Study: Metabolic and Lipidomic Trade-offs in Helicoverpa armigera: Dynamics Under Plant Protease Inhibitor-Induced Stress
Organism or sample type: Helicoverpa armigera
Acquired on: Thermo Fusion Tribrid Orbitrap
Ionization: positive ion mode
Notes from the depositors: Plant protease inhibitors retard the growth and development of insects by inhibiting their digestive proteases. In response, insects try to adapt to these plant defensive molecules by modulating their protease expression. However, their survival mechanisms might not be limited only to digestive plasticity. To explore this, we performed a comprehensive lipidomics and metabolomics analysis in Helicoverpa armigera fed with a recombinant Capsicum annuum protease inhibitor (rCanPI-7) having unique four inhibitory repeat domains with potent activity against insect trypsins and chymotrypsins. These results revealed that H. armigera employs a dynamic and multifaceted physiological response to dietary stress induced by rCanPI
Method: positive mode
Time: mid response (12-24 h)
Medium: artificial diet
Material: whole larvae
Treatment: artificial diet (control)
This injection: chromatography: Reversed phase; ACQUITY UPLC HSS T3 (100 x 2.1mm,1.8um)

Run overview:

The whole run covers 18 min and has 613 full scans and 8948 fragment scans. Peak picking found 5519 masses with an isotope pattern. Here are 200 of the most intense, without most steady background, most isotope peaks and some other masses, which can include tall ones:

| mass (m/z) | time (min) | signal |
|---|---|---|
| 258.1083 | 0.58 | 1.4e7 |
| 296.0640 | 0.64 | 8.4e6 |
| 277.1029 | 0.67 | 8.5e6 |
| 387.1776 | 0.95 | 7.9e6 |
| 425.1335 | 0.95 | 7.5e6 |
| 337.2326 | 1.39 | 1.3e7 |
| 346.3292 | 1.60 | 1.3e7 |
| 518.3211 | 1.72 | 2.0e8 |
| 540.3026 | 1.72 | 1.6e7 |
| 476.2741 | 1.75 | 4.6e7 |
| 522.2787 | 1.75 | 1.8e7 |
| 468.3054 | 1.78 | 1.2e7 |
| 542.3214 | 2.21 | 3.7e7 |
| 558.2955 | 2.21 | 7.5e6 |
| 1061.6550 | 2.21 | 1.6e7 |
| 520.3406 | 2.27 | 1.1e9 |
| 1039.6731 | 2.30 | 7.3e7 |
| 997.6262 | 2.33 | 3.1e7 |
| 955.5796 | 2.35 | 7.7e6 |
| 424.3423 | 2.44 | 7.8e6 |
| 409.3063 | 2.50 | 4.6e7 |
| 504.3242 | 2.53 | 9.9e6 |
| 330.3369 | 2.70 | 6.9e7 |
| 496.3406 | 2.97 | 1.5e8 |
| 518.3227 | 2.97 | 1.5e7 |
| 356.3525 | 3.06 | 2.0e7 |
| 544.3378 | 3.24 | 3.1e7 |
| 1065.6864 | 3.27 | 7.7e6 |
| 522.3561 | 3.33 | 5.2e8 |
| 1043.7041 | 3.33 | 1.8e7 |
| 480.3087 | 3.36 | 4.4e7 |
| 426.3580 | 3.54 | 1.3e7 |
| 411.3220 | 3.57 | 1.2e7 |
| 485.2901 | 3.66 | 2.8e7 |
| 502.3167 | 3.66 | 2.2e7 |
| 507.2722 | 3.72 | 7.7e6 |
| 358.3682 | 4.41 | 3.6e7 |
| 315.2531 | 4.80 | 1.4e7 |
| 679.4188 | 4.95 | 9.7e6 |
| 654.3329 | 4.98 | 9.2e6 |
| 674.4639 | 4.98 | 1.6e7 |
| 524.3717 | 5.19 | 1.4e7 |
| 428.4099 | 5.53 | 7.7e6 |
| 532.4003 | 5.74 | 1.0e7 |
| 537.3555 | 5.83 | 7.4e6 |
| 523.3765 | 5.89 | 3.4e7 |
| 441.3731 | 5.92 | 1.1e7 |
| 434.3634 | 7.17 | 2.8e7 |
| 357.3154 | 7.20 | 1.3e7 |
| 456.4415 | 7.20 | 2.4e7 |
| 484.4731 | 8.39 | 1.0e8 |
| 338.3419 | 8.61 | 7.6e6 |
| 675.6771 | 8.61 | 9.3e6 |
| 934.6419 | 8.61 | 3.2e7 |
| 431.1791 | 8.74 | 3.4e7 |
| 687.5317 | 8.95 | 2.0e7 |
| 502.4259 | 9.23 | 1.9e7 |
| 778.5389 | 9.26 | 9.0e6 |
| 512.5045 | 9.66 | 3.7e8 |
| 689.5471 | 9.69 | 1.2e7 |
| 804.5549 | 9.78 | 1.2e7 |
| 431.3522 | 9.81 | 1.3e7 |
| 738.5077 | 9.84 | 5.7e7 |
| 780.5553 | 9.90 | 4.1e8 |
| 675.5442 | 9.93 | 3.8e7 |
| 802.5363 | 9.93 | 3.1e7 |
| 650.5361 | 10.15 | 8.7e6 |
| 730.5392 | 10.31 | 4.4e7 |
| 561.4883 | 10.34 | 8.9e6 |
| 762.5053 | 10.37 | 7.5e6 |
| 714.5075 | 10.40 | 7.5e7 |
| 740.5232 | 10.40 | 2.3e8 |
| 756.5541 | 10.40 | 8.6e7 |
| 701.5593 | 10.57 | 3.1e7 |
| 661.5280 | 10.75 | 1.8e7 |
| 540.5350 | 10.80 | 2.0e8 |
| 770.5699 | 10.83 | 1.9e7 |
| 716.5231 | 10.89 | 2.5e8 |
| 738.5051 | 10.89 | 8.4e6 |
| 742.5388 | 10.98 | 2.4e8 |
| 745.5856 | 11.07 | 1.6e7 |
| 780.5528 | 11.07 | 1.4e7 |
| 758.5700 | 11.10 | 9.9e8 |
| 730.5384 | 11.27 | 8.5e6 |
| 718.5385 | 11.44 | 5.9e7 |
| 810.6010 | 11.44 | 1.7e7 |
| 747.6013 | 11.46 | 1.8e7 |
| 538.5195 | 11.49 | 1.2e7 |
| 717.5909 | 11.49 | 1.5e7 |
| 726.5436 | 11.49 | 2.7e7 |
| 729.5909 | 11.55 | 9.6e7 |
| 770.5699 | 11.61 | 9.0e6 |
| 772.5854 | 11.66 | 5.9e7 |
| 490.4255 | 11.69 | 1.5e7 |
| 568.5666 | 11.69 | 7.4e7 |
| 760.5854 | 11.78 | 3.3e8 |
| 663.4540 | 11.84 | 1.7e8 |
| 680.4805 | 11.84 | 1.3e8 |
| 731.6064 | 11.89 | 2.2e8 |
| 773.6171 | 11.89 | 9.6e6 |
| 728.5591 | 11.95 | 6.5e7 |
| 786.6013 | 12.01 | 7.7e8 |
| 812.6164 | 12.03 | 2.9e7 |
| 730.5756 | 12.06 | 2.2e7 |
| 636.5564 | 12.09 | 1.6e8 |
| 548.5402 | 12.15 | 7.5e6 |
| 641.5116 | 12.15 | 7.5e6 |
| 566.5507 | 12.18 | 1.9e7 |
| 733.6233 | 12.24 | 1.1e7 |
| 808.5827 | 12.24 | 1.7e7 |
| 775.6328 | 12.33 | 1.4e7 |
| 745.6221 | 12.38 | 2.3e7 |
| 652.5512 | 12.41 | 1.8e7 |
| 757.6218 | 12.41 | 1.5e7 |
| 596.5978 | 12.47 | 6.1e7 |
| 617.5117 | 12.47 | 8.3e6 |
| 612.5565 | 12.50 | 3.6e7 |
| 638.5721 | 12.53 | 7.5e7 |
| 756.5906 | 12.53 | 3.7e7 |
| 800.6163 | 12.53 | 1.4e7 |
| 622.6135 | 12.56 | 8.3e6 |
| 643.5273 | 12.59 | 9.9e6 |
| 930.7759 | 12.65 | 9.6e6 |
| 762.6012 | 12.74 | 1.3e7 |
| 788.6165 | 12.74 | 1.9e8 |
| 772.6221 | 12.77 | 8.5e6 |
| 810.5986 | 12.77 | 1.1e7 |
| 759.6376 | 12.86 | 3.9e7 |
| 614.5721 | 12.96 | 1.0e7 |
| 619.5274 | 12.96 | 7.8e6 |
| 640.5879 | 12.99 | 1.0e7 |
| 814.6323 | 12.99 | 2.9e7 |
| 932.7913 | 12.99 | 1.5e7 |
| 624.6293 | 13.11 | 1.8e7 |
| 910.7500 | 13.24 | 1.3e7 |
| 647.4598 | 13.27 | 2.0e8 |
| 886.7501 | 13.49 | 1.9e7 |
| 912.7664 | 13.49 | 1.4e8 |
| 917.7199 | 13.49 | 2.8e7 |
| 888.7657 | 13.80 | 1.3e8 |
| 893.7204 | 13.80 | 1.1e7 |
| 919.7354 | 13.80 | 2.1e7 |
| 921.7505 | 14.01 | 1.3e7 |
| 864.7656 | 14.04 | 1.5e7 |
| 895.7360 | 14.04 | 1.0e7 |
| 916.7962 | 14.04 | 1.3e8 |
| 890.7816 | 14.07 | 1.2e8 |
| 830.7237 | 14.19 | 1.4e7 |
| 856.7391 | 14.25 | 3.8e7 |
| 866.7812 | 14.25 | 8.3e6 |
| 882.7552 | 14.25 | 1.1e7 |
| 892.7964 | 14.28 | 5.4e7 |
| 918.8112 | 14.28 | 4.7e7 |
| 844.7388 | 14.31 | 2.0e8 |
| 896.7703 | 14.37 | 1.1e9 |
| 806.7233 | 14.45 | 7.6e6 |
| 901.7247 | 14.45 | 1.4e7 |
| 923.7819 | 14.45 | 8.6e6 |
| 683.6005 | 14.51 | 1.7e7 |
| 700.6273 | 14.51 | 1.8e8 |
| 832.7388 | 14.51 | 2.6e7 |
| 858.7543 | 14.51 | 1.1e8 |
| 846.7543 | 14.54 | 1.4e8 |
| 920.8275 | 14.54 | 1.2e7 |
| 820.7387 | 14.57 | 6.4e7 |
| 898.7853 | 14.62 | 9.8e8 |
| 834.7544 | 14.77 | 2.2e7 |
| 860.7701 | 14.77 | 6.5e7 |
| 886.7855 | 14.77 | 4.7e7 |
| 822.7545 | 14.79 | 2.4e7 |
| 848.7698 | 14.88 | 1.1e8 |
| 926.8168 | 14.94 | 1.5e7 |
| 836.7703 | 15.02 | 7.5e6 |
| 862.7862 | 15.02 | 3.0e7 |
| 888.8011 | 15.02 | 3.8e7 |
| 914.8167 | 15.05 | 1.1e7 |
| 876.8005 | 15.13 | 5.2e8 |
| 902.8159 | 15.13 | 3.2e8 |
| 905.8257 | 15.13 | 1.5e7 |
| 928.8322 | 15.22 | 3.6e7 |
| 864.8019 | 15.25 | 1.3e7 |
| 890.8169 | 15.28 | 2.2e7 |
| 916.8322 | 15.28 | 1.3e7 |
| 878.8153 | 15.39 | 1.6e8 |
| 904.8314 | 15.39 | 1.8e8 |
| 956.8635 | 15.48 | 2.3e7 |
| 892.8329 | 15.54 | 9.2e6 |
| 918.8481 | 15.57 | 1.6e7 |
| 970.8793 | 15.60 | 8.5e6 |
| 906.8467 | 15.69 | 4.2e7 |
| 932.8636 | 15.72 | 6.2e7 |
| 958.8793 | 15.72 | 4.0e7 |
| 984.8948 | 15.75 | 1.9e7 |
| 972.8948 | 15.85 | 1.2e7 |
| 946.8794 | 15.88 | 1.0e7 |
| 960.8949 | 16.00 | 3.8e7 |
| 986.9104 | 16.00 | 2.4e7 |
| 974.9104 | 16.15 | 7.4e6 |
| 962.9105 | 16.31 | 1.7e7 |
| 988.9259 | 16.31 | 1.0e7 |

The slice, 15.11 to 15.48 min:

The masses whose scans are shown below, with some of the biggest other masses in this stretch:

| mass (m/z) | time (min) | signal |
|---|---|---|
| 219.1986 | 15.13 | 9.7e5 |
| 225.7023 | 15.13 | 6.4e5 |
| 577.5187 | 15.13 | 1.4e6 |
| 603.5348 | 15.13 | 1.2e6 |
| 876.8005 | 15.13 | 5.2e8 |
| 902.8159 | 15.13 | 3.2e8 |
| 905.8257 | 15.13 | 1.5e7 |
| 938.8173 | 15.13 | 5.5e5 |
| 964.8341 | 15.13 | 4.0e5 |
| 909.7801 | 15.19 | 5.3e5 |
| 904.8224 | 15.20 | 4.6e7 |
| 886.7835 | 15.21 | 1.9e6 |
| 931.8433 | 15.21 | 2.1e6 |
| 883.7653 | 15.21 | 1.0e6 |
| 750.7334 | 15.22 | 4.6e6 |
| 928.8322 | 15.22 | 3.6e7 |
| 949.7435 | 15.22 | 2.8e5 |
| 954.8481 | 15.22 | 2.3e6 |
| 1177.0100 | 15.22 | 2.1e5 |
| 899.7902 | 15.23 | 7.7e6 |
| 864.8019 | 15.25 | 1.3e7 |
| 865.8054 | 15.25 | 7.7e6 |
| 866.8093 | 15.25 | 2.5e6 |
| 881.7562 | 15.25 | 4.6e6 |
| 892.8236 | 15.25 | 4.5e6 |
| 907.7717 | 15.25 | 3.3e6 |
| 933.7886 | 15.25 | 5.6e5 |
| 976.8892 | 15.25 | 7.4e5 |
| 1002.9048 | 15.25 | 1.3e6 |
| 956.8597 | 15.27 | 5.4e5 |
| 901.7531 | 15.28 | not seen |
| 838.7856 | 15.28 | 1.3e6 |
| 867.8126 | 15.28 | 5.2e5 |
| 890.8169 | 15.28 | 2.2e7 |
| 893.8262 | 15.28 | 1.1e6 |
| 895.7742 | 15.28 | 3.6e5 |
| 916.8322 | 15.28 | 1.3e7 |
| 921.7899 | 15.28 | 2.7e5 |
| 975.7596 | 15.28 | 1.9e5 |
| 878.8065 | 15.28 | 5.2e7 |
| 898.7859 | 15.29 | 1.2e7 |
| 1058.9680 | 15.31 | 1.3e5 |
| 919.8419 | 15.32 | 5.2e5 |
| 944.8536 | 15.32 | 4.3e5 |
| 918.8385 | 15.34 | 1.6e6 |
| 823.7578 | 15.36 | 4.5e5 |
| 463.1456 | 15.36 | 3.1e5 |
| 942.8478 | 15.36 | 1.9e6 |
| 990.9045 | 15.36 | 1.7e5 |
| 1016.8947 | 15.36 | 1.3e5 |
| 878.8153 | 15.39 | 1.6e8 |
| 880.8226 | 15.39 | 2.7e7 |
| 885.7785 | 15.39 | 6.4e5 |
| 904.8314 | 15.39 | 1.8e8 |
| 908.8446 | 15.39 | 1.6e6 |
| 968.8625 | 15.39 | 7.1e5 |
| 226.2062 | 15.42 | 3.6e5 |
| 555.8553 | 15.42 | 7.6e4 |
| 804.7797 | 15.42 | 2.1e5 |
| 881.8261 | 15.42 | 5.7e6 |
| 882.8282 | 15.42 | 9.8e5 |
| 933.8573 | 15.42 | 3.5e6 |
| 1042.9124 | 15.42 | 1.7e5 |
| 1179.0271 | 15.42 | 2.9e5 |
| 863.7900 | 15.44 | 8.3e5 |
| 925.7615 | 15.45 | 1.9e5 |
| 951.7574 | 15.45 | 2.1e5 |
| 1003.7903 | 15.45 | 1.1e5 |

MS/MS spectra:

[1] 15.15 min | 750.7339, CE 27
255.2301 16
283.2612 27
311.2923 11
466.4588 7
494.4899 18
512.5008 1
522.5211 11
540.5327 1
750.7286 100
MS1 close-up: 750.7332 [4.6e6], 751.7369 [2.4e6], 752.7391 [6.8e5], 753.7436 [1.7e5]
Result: Tentative composition C48H96NO4+. (p = 0.53).
Peak formulas, by exact mass:
255.2301 = C16H31O2+
283.2612 = C18H35O2+
311.2923 = C20H39O2+
466.4588 = C30H60NO2+
494.4899 = C32H64NO2+
522.5211 = C34H68NO2+
750.7286 = C48H96NO4+ precursor

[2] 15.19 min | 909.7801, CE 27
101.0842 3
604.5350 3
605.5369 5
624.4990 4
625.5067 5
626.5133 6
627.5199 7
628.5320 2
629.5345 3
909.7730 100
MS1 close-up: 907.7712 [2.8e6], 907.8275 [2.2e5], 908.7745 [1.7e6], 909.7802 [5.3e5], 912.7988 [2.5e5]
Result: Tentative composition C57H104NaO6+. What was isolated is the M+2 isotope of that ion.

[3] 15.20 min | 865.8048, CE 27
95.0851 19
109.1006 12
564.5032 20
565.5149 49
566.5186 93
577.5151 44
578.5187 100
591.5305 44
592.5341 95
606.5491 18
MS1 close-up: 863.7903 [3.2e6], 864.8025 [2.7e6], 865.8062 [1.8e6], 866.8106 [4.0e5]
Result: Tentative composition C54H106NO6+. What was isolated is the M+1 isotope of that ion.

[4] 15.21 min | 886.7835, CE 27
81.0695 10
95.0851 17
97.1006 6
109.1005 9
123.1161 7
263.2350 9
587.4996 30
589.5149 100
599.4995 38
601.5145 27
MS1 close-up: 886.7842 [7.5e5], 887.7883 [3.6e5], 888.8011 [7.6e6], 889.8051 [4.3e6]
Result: Tentative composition C56H104NO6+.
Peak formulas, by exact mass:
81.0695 = C6H9+
95.0851 = C7H11+
97.1006 = C7H13+
109.1005 = C8H13+
123.1161 = C9H15+
263.2350 = C18H31O+
587.4996 = C38H67O4+
589.5149 = C38H69O4+
599.4995 = C39H67O4+
601.5145 = C39H69O4+

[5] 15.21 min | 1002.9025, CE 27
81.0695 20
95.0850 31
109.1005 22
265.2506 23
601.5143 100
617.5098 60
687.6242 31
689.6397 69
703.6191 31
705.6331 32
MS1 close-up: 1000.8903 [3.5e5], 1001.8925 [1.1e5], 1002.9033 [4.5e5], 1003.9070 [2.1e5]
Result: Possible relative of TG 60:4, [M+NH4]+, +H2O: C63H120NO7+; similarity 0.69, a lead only. Low-mass fragments fit 109.1005 C8H13+, 95.0850 C7H11+, 81.0695 C6H9+.

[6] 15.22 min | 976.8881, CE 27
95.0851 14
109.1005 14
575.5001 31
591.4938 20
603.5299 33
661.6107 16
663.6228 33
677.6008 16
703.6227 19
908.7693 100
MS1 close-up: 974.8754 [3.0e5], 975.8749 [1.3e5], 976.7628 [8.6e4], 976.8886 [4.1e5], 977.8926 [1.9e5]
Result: Tentative composition C61H118NO7+. (p = 0.87).
Peak formulas, by exact mass:
95.0851 = C7H11+
109.1005 = C8H13+
575.5001 = C37H67O4+
591.4938 = C37H67O5+
603.5299 = C39H71O4+
661.6107 = C43H81O4+
663.6228 = C43H83O4+

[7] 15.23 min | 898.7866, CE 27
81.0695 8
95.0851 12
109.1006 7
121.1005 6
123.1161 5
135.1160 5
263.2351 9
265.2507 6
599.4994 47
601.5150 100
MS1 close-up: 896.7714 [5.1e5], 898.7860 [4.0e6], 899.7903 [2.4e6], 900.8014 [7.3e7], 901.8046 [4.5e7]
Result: Tentative composition C57H104NO6+.
Peak formulas, by exact mass:
81.0695 = C6H9+
95.0851 = C7H11+
109.1006 = C8H13+
121.1005 = C9H13+
123.1161 = C9H15+
135.1160 = C10H15+
263.2351 = C18H31O+
265.2507 = C18H33O+
599.4994 = C39H67O4+
601.5150 = C39H69O4+

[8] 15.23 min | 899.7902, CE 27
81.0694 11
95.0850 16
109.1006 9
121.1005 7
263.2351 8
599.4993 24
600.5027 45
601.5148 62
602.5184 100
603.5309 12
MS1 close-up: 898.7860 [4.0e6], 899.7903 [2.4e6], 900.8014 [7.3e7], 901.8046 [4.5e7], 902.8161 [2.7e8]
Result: Ion formula C57H104NO6+; adduct and structure open. What was isolated is the M+1 isotope of that ion.

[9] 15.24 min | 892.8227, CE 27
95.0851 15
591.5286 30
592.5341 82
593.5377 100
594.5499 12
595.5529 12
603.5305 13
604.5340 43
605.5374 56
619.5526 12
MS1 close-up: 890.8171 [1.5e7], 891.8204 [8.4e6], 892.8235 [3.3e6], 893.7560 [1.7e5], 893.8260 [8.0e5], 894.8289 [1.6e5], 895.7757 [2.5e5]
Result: Ion formula C56H108NO6+; adduct and structure open. What was isolated is the M+2 isotope of that ion.

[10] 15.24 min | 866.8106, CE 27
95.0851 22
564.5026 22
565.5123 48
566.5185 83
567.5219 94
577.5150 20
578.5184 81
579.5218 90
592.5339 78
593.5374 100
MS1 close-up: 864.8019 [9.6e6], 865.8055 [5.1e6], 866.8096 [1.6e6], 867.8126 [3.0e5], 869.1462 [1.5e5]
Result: Low-mass fragments fit 95.0851 C7H11+.

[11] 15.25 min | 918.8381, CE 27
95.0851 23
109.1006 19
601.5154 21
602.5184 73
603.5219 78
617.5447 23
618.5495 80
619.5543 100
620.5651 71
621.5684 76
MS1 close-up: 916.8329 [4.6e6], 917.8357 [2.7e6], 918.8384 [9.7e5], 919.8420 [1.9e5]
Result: Ion formula C58H110NO6+; adduct and structure open. What was isolated is the M+2 isotope of that ion.

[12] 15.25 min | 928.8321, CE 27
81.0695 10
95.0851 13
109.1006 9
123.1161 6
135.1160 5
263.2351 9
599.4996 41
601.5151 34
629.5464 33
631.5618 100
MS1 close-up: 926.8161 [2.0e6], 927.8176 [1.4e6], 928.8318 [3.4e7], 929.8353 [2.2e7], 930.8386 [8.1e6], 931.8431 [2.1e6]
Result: Lipid: TG 56:4 (C59H106O6, [M+NH4]+).
Peak formulas, by exact mass:
81.0695 = C6H9+
95.0851 = C7H11+
109.1006 = C8H13+
123.1161 = C9H15+
135.1160 = C10H15+
263.2351 = C18H31O+
599.4996 = C39H67O4+
601.5151 = C39H69O4+
629.5464 = C41H73O4+
631.5618 = C41H75O4+

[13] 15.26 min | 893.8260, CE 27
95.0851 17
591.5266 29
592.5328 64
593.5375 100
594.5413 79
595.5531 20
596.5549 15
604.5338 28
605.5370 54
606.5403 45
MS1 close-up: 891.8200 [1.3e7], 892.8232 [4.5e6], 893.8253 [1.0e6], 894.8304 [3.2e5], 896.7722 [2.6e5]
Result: Ion formula C55H109N2O6+; adduct and structure open. This ion alone may not settle the call. (p = 0.97).
Peak formulas, by exact mass:
95.0851 = C7H11+
591.5266 = C33H71N2O6+
594.5413 = C37H72NO4+
605.5370 = C38H71NO4+•
606.5403 = C38H72NO4+

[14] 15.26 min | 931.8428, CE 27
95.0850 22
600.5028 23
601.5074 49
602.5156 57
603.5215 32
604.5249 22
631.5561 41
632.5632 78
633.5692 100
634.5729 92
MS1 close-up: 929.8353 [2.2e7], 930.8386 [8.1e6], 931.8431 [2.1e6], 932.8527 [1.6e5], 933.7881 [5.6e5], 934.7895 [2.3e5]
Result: Ion formula C58H111N2O6+; adduct and structure open. This ion alone may not settle the call.

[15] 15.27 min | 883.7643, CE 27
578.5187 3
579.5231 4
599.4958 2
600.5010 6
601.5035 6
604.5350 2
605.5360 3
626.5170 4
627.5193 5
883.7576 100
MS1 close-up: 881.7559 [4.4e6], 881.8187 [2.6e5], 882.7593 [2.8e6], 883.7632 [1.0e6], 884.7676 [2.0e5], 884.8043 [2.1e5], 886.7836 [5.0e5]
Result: Ion formula C55H102NaO6+; adduct and structure open. What was isolated is the M+2 isotope of that ion.

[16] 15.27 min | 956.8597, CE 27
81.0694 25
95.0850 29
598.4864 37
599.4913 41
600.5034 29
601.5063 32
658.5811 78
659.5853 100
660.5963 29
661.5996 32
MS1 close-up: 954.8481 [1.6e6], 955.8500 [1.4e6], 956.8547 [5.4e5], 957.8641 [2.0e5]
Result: Ion formula C61H114NO6+; adduct and structure open. This scan alone may not settle the call.

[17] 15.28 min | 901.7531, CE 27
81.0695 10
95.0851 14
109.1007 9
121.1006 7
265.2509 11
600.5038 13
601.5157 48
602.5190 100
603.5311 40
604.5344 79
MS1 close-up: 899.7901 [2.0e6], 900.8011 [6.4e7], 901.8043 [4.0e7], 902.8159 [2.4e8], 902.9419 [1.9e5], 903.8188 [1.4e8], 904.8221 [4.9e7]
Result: Low-mass fragments fit 121.1006 C9H13+, 109.1007 C8H13+, 95.0851 C7H11+, 81.0695 C6H9+.

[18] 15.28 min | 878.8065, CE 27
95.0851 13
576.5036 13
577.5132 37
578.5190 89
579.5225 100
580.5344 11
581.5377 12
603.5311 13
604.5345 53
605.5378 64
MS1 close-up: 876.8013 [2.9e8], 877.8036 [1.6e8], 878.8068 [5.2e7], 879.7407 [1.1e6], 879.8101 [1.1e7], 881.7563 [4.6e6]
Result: Tentative composition C55H106NO6+. What was isolated is the M+2 isotope of that ion.

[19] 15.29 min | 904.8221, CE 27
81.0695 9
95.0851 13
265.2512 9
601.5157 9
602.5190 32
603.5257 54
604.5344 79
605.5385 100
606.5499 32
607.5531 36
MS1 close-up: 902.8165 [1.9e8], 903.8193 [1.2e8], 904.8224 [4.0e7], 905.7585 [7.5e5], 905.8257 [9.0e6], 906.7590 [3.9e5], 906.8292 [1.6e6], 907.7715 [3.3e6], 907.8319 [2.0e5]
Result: Tentative composition C57H108NO6+. What was isolated is the M+2 isotope of that ion.

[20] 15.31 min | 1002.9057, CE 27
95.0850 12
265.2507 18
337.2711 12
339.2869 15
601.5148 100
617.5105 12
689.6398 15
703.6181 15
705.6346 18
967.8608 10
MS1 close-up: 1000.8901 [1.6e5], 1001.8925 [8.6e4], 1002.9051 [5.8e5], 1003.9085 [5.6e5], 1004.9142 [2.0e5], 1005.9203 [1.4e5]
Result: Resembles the [M+NH4]+ spectrum of TG 60:4 (m/z 984.8954); the precursor differs by +H2O. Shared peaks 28, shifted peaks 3. Ion formula C63H120NO7+. Treat the relationship as a lead only.
Peak formulas, by exact mass:
95.0850 = C7H11+
265.2507 = C18H33O+
337.2711 = C21H37O3+
339.2869 = C21H39O3+
601.5148 = C39H69O4+
617.5105 = C39H69O5+
703.6181 = C45H83O5+
705.6346 = C45H85O5+

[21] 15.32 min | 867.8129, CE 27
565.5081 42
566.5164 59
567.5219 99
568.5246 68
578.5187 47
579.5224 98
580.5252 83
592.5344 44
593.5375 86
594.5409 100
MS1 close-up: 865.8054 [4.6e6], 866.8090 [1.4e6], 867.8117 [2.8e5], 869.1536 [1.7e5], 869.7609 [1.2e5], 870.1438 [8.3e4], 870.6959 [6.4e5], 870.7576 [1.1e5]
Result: Not annotated.

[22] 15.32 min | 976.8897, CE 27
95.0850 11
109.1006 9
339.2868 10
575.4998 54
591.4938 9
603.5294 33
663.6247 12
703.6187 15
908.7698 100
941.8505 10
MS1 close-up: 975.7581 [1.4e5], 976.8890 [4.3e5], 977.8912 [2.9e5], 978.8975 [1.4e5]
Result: Tentative composition C61H118NO7+. (p = 0.87).
Peak formulas, by exact mass:
95.0850 = C7H11+
109.1006 = C8H13+
339.2868 = C21H39O3+
575.4998 = C37H67O4+
591.4938 = C37H67O5+
603.5294 = C39H71O4+
663.6247 = C43H83O4+
703.6187 = C45H83O5+
941.8505 = C61H113O6+ (loss of H2O + NH3)

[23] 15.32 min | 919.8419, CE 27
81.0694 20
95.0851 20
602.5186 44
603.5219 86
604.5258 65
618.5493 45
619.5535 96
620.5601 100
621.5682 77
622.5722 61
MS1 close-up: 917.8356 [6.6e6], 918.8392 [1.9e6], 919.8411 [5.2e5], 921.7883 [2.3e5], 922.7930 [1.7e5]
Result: Tentative composition C57H111N2O6+. This ion alone may not settle the call. (p = 0.80).
Peak formulas, by exact mass:
81.0694 = C6H9+
95.0851 = C7H11+
604.5258 = C38H70NO4+
620.5601 = C39H74NO4+
622.5722 = C39H76NO4+

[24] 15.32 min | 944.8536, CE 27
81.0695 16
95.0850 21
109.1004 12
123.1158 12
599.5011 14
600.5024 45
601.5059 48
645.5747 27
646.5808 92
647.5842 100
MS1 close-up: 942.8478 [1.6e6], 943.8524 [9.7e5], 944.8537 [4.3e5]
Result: Ion formula C60H112NO6+; adduct and structure open. What was isolated is the M+2 isotope of that ion.

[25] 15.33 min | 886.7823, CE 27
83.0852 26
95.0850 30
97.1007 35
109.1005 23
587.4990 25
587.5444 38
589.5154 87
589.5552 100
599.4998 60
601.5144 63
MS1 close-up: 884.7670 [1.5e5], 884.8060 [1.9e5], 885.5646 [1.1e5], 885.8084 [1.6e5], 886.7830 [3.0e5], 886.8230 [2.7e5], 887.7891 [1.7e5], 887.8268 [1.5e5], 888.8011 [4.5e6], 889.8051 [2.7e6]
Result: Tentative composition C56H104NO6+. This scan alone may not settle the call. (p = 0.75).
Peak formulas, by exact mass:
83.0852 = C6H11+
95.0850 = C7H11+
97.1007 = C7H13+
109.1005 = C8H13+
587.4990 = C38H67O4+
589.5154 = C38H69O4+
599.4998 = C39H67O4+
601.5144 = C39H69O4+

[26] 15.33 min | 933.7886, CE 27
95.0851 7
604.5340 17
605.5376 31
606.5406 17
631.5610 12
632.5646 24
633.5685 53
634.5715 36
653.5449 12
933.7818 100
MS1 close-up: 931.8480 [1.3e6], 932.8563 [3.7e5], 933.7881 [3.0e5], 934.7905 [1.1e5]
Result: Elutes with scan 12, and the two masses fit one molecule, C59H106O6, as [M+NH4]+ there and [M+Na]+ here. So this ion is probably C59H106NaO6+.

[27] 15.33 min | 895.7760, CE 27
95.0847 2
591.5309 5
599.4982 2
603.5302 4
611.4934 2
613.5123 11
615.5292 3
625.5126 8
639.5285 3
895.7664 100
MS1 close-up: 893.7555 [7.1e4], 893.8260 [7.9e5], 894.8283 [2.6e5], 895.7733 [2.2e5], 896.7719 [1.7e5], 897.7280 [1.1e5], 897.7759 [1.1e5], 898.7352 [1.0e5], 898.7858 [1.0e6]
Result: Tentative composition C56H104NaO6+.
Peak formulas, by exact mass:
95.0847 = C7H11+
613.5123 = C38H70NaO4+
625.5126 = C39H70NaO4+
639.5285 = C40H72NaO4+
895.7664 = C56H104NaO6+ precursor

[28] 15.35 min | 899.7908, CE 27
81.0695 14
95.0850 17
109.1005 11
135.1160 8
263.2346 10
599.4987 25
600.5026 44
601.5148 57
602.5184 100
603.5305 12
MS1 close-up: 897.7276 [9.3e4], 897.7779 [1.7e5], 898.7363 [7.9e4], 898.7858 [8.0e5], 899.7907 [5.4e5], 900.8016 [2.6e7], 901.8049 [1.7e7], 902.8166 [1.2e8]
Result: Ion formula C57H104NO6+; adduct and structure open. (p = 0.98) Likely class: Glycerolipids. What was isolated is the M+1 isotope of that ion.

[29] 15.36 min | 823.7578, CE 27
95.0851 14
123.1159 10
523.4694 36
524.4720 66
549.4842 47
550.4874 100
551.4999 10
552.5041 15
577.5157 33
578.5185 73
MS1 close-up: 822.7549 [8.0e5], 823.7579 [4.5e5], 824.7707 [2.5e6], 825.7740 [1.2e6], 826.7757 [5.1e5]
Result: Ion formula C51H100NO6+; adduct and structure open. What was isolated is the M+1 isotope of that ion.

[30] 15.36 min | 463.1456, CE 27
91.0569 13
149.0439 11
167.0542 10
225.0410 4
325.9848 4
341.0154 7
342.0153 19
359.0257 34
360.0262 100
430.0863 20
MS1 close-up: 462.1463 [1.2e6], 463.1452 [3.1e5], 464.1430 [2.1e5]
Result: Reads as siloxane background ion. (p = 0.95)

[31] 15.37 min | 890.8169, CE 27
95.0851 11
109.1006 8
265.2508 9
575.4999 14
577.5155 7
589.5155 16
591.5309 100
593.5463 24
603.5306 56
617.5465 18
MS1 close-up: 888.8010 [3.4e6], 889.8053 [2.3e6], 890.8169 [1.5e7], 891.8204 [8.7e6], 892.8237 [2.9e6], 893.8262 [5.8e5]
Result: triacylglycerol; TG 53:2; C56H104O6; [M+NH4]+. Only the total of carbons and double bonds is known.
Peak formulas, by exact mass:
95.0851 = C7H11+
109.1006 = C8H13+
265.2508 = C18H33O+
575.4999 = C37H67O4+
577.5155 = C37H69O4+
589.5155 = C38H69O4+
591.5309 = C38H71O4+
593.5463 = C38H73O4+
603.5306 = C39H71O4+
617.5465 = C40H73O4+

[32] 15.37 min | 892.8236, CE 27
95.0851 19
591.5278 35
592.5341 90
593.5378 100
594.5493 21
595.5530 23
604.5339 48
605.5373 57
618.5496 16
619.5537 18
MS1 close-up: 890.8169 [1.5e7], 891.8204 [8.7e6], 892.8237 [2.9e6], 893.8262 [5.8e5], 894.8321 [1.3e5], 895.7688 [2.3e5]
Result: Ion formula C56H108NO6+; adduct and structure open. What was isolated is the M+2 isotope of that ion.

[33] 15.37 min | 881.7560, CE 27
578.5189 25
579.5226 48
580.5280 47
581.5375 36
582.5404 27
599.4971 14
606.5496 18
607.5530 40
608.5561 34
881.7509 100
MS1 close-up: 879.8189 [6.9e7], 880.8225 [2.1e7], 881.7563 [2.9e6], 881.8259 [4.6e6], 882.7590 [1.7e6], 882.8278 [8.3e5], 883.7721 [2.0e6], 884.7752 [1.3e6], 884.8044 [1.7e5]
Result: Ion formula C55H102NaO6+; adduct and structure open. This scan alone may not settle the call. The spectrum may be mixed.

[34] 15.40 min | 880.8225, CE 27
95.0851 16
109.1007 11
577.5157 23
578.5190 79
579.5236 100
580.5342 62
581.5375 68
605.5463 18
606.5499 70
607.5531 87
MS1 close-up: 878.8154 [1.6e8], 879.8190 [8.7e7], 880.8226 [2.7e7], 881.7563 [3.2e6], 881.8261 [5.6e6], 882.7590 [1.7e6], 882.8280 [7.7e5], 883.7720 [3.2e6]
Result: Ion formula C55H108NO6+; adduct and structure open. What was isolated is the M+2 isotope of that ion.

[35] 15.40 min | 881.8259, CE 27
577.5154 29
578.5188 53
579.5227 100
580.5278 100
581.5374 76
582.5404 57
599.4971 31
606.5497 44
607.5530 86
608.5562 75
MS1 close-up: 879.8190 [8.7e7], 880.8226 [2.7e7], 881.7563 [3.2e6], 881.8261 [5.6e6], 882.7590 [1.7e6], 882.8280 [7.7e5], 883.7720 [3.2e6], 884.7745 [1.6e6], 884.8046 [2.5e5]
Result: Ion formula C54H109N2O6+; adduct and structure open. This ion alone may not settle the call.

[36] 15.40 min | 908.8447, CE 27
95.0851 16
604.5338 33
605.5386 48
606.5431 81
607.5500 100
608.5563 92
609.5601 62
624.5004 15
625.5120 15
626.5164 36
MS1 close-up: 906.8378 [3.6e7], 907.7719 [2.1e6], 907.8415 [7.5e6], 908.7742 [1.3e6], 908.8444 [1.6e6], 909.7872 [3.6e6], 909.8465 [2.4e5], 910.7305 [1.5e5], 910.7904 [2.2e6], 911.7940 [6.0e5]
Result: Low-mass fragments fit 95.0851 C7H11+.

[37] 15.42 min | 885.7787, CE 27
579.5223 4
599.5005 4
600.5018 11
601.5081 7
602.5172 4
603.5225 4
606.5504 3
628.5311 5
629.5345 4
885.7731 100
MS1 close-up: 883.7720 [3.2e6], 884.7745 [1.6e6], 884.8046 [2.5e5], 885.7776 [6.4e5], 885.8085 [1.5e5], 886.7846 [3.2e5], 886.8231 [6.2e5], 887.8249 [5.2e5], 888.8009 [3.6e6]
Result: No annotation.

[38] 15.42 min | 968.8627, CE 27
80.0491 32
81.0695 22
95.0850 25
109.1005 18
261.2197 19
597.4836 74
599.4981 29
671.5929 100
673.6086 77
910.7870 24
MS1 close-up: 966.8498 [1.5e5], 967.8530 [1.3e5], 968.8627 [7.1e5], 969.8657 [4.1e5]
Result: Ion formula C62H114NO6+; adduct and structure open. (p = 0.97). Likely class: Glycerolipids.
Peak formulas, by exact mass:
81.0695 = C6H9+
95.0850 = C7H11+
109.1005 = C8H13+
261.2197 = C18H29O+
597.4836 = C39H65O4+
599.4981 = C39H67O4+
671.5929 = C44H79O4+
673.6086 = C44H81O4+

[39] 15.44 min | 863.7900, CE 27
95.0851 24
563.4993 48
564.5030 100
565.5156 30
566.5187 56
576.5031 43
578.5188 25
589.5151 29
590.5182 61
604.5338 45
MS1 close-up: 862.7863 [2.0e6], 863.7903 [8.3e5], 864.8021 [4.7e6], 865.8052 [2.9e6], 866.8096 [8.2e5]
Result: Ion formula C54H104NO6+; adduct and structure open. What was isolated is the M+1 isotope of that ion.

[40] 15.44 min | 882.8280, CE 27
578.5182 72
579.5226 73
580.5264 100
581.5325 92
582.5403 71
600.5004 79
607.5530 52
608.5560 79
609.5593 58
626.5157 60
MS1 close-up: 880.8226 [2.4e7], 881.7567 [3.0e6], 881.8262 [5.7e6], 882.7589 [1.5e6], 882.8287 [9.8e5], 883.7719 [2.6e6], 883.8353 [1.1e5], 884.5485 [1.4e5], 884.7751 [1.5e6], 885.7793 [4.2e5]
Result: No annotation. The spectrum may be mixed.

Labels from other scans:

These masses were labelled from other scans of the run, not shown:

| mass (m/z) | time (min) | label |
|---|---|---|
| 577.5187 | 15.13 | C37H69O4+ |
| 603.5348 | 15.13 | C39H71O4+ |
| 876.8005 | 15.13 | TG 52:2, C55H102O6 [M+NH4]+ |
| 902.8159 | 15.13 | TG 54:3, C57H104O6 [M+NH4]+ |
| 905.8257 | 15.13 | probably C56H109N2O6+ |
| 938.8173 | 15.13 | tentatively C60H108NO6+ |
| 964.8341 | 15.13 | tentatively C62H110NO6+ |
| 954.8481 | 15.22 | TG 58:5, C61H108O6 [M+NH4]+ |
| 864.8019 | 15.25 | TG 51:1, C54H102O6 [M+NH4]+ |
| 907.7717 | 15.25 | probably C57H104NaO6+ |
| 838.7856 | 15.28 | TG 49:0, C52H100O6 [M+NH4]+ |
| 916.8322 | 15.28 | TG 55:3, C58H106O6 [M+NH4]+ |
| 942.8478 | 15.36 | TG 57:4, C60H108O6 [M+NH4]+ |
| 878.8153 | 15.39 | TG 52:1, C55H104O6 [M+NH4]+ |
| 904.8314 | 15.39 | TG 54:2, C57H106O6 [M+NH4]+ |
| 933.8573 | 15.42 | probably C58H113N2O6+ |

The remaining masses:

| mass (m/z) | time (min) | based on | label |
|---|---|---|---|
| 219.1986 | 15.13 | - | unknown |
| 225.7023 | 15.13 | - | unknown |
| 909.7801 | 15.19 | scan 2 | perhaps an isotope peak of C57H104NaO6+ |
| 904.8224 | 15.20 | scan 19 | perhaps an isotope peak of C57H108NO6+ |
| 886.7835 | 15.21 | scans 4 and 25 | tentatively C56H104NO6+ |
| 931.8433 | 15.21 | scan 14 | probably C58H111N2O6+ |
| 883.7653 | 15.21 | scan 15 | perhaps an isotope peak of C55H102NaO6+ |
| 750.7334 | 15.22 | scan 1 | tentatively C48H96NO4+ |
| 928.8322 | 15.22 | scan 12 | TG 56:4, C59H106O6 [M+NH4]+ |
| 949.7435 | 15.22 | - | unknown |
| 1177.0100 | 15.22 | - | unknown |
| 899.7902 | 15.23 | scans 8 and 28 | perhaps an isotope peak of C57H104NO6+ |
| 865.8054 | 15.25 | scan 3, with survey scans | probably an isotope peak of 864.8019 |
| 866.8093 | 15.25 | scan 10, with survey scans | probably an isotope peak of 864.8019 |
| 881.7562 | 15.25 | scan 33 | probably C55H102NaO6+ (the spectrum may be mixed) |
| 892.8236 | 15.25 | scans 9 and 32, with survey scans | probably an isotope peak of 890.8169 |
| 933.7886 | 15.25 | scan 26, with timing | probably [M+Na]+ of the molecule that gives 928.8322 (TG 56:4) |
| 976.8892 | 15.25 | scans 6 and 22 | tentatively C61H118NO7+ |
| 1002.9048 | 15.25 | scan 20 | C63H120NO7+ |
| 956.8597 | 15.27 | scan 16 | probably C61H114NO6+ |
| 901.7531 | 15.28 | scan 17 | unknown |
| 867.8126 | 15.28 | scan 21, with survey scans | probably an isotope peak of 864.8019 |
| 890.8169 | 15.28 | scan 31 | TG 53:2, C56H104O6 [M+NH4]+ |
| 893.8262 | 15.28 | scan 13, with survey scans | probably an isotope peak of 890.8169, and not the ion that its scan alone suggests |
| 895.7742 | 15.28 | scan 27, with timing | probably [M+Na]+ of the molecule that gives 890.8169 (TG 53:2) |
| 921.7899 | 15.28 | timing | probably [M+Na]+ of the molecule that gives 916.8322 (TG 55:3) |
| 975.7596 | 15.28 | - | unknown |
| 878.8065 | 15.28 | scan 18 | perhaps an isotope peak of C55H106NO6+ |
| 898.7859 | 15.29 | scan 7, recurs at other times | tentatively C57H104NO6+ (perhaps background, or a peak's tail) |
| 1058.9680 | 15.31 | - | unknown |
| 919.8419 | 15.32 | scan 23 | tentatively C57H111N2O6+ |
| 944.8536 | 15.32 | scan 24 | perhaps an isotope peak of C60H112NO6+ |
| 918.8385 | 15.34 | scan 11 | perhaps an isotope peak of C58H110NO6+ |
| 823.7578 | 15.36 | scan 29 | perhaps an isotope peak of C51H100NO6+ |
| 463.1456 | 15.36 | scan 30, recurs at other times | probably a siloxane background ion (perhaps background, or a peak's tail) |
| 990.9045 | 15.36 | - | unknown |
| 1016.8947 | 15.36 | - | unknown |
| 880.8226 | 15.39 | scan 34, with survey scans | probably an isotope peak of 878.8153 |
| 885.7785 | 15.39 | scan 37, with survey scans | probably an isotope peak of 883.7721 |
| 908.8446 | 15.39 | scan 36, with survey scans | probably an isotope peak of 907.8417 |
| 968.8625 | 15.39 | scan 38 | C62H114NO6+ |
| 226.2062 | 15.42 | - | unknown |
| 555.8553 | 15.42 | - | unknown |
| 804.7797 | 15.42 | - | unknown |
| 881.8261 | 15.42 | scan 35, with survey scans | probably an isotope peak of 878.8153, and not the ion that its scan alone suggests |
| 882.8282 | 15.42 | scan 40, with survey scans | probably an isotope peak of 878.8153 |
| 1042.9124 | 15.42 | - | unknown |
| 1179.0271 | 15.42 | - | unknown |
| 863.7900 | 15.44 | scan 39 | perhaps an isotope peak of C54H104NO6+ |
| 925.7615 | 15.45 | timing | probably [M+K]+ of the molecule that gives 904.8314 (TG 54:2) |
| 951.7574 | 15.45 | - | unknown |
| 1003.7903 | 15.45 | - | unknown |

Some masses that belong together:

- At 15.22 min, 2 masses probably come from one molecule, TG 56:4 (C59H106O6): 928.8322 [M+NH4]+ and 933.7886 [M+Na]+.
- At 15.28 min, 2 masses probably come from one molecule, TG 53:2 (C56H104O6): 890.8169 [M+NH4]+ and 895.7742 [M+Na]+.
- At 15.28 min, 2 masses probably come from one molecule, TG 55:3 (C58H106O6): 916.8322 [M+NH4]+ and 921.7899 [M+Na]+.
- At 15.39 min, 2 masses probably come from one molecule, TG 54:2 (C57H106O6): 904.8314 [M+NH4]+ and 925.7615 [M+K]+.